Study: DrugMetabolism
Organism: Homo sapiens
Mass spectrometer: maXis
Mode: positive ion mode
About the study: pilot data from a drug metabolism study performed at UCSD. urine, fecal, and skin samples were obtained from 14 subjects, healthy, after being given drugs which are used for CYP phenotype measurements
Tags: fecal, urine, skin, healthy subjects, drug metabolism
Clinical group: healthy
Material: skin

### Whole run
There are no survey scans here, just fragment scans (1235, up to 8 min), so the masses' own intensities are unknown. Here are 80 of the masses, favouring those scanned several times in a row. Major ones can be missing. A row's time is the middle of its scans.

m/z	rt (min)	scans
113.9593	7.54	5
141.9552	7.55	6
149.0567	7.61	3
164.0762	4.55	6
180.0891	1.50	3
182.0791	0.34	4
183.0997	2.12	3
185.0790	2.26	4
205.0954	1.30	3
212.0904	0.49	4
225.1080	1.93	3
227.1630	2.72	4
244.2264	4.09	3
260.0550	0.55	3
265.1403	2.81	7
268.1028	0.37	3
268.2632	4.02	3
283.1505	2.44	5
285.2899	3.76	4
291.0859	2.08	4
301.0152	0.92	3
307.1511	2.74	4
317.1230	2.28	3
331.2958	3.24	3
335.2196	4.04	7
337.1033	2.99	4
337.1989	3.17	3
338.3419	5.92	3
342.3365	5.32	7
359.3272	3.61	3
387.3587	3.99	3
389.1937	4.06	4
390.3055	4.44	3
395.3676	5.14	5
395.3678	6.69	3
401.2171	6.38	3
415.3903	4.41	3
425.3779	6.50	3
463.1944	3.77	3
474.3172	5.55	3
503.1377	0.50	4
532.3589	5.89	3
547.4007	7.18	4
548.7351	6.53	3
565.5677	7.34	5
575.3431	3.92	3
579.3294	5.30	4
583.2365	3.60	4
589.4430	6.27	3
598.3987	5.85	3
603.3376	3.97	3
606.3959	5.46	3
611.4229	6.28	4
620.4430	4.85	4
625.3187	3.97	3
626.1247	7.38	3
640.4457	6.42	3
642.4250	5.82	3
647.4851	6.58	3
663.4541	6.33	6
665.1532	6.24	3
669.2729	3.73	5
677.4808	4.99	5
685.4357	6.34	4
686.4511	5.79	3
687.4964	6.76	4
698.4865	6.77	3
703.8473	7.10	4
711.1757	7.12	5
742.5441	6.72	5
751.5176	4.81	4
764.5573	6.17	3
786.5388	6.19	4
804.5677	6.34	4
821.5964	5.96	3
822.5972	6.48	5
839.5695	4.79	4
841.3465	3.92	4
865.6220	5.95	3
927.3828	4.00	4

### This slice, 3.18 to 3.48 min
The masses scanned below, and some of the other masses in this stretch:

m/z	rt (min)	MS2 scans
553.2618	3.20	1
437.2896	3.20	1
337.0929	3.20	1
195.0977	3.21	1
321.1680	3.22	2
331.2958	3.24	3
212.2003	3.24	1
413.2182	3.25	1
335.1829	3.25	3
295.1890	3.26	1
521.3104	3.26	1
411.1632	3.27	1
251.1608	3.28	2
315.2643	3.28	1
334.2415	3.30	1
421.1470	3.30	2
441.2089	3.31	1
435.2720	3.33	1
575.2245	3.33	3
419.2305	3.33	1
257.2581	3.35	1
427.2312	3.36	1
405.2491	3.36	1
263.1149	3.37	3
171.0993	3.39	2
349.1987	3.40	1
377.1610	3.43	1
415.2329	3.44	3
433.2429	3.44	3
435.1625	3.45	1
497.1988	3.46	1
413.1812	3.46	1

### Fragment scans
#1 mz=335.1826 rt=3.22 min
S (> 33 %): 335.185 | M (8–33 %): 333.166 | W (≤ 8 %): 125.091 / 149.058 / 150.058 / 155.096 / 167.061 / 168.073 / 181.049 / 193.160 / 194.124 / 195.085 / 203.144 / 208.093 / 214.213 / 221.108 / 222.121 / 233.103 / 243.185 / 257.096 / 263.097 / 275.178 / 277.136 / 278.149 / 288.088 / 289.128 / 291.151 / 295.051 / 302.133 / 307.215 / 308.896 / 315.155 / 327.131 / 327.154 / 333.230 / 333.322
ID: Ion formula probably C17H28NaO5+. Another ion of the same compound would help confirm this.

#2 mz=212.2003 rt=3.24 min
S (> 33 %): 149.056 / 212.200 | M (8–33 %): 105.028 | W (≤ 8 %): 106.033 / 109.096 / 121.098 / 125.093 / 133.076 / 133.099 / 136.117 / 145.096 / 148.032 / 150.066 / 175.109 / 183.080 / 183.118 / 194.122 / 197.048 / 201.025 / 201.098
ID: Ion formula probably C13H26NO+. May be an in-source fragment. Much of the strong signal is not assigned to this ion.

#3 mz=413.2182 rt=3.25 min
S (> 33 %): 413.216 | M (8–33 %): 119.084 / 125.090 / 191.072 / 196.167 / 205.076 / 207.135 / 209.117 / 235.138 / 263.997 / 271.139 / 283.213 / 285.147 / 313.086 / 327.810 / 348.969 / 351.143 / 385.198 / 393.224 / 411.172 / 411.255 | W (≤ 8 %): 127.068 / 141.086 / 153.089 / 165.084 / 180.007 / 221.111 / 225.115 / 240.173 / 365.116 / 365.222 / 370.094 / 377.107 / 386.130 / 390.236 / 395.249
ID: Ion formula probably C19H34NaO8+. Another ion of the same compound would help confirm this.

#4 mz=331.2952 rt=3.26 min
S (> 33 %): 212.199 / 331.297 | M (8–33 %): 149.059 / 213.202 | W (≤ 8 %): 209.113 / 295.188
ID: Likely formula C18H39N2O3 ([M]+, ion C18H39N2O3+). Likely class: Fatty Acyls. A better scan would help confirm this.
Fragment ions:
212.199 C13H26NO+ (C5H13NO2 lost)
331.297 precursor
Possible structures for C18H39N2O3 [M]+ (probability):
CCCCCCCCCC(=O)NCCC[N+](C)(C)CC(O)CO, p=0.46
something else, p=0.54

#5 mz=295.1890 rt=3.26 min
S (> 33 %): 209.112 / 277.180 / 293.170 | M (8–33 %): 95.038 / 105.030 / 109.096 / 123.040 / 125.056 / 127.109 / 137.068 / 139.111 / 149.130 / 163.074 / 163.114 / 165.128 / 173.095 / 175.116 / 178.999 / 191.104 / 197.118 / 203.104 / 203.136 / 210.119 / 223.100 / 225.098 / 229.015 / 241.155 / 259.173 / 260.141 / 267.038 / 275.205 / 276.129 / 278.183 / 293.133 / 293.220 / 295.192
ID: Ion formula C17H27O4+; adduct and structure open. A better scan would help confirm this. Much of the strong signal is not assigned to this ion.

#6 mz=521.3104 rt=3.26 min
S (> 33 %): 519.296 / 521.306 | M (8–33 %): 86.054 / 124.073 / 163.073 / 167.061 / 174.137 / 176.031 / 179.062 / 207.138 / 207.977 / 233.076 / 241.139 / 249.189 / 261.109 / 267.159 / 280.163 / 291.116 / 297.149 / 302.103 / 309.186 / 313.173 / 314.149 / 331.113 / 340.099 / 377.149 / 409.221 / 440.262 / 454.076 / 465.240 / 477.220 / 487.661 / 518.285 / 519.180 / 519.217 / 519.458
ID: Ion formula probably C29H45O8+. Another ion of the same compound would help confirm this.

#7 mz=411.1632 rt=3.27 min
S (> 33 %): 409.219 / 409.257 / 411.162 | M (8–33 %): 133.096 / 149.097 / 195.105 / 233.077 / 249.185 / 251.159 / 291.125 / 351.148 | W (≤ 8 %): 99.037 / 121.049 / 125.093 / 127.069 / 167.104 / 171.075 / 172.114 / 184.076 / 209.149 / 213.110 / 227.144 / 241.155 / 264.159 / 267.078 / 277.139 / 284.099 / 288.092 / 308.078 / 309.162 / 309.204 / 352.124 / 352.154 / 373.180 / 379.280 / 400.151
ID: Ion formula probably C18H28NaO9+. A better scan would help confirm this.

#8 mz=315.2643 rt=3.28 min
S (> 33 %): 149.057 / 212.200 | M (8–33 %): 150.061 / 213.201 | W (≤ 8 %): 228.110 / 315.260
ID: Ion formula C17H35N2O3+; adduct and structure open. A better scan would help confirm this. Much of the strong signal is not assigned to this ion.

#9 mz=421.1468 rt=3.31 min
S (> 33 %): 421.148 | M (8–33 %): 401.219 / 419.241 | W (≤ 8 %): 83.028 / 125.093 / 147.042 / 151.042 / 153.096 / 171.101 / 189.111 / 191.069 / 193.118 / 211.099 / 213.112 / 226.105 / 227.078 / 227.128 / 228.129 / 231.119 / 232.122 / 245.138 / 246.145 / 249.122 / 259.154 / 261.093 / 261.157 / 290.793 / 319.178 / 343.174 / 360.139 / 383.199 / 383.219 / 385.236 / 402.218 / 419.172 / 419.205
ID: Ion formula C19H26NaO9+; adduct and structure open. Another ion of the same compound would help confirm this.

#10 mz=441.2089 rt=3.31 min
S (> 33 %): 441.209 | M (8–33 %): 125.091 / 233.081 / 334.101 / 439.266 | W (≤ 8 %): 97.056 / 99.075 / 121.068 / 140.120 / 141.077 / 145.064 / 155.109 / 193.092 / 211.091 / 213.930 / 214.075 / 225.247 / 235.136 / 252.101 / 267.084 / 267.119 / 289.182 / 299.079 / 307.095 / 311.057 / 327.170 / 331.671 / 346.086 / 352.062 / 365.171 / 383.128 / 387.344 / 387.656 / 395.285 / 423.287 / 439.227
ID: Ion formula C20H34NaO9+; adduct and structure open. A better scan would help confirm this.

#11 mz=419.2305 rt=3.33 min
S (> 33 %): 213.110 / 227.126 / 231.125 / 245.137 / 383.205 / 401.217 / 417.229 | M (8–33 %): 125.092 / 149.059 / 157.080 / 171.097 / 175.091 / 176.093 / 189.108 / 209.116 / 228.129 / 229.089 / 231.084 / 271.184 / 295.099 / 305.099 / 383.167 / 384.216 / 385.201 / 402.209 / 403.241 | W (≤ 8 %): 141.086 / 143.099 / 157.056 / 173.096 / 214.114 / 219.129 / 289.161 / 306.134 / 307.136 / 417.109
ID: Ion formula probably C20H35O9+.
Fragment ions:
149.059 C9H9O2+
173.096 C12H13O+
209.116 C12H17O3+
213.110 C11H17O4+
227.126 C12H19O4+ (C8H16O5 lost)
229.089 C7H17O8+ (C13H18O lost)
231.084 C10H15O6+ (C10H20O3 lost)
245.137 C12H21O5+ (C8H14O4 lost)
289.161 C14H25O6+ (C6H10O3 lost)
295.099 C11H19O9+ (C9H16 lost)
307.136 C13H23O8+ (C7H12O lost)
383.205 C20H31O7+ (2 H2O lost)
401.217 C20H33O8+ (H2O lost)

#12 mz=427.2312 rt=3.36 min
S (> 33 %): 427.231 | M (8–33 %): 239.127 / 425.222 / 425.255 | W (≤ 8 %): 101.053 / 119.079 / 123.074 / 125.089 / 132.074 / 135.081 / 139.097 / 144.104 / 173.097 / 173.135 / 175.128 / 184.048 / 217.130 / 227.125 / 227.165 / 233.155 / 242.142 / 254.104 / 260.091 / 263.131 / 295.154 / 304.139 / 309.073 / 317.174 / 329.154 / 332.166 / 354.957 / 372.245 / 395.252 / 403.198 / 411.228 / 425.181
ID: Ion formula probably C20H36NaO8+. Another ion of the same compound would help confirm this.

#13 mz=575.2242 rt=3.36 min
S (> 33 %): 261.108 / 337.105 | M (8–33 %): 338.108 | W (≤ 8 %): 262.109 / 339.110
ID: Ion formula probably C31H36NaO9+.
Fragment ions:
261.108 C13H18NaO4+

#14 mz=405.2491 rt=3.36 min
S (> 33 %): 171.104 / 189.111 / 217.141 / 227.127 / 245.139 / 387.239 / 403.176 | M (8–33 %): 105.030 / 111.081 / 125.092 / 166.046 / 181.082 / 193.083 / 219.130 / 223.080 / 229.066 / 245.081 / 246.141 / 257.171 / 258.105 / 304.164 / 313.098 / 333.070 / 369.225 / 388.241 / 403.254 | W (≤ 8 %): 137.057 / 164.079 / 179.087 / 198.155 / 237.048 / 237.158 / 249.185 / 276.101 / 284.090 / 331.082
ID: Ion formula probably C20H37O8+.
Fragment ions:
111.081 C7H11O+
137.057 C8H9O2+
189.111 C9H17O4+
217.141 C11H21O4+ (C9H16O4 lost)
223.080 C8H15O7+ (C12H22O lost)
227.127 C12H19O4+ (C8H18O4 lost)
245.139 C12H21O5+ (C8H16O3 lost)
369.225 C20H33O6+ (2 H2O lost)
387.239 C20H35O7+ (H2O lost)

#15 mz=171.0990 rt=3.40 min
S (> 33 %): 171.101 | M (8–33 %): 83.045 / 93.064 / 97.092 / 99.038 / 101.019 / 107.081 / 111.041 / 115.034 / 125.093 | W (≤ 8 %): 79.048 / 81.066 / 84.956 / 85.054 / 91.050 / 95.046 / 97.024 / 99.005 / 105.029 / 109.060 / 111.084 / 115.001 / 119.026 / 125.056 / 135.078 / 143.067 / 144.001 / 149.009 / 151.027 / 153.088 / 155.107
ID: Precursor loses C2H4 to 143.067, 2 H2O to 135.078, CH2O2 to 125.093, C2H6O to 125.056.

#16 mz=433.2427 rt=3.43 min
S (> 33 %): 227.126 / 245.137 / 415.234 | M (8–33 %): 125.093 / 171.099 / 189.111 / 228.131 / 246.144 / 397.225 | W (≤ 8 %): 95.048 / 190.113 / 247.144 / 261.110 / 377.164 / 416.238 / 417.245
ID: Ion formula probably C21H37O9+.
Fragment ions:
171.099 C9H15O3+
189.111 C9H17O4+
227.126 C12H19O4+
245.137 C12H21O5+ (C9H16O4 lost)
415.234 C21H35O8+ (H2O lost)

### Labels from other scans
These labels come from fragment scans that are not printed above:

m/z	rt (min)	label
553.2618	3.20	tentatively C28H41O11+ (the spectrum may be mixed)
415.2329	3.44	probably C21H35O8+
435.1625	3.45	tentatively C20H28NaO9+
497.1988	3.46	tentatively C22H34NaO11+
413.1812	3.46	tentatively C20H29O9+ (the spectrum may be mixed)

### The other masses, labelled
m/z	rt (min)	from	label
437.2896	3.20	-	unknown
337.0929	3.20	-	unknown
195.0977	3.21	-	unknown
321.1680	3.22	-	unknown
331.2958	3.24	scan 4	probably C18H39N2O3 [M]+
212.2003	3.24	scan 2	tentatively C13H26NO+ (the spectrum may be mixed)
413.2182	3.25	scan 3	tentatively C19H34NaO8+
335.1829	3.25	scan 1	tentatively C17H28NaO5+
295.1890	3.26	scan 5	probably C17H27O4+ (the spectrum may be mixed)
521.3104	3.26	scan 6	tentatively C29H45O8+
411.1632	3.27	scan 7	tentatively C18H28NaO9+
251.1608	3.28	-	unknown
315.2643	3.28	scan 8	probably C17H35N2O3+ (the spectrum may be mixed)
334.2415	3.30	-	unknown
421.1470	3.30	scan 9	probably C19H26NaO9+
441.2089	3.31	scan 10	probably C20H34NaO9+
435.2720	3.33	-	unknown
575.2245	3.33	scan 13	tentatively C31H36NaO9+
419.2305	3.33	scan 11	tentatively C20H35O9+
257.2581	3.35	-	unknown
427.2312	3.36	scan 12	tentatively C20H36NaO8+
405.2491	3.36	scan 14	tentatively C20H37O8+
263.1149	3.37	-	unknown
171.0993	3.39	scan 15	unknown
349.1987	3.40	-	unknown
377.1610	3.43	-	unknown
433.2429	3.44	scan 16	tentatively C21H37O9+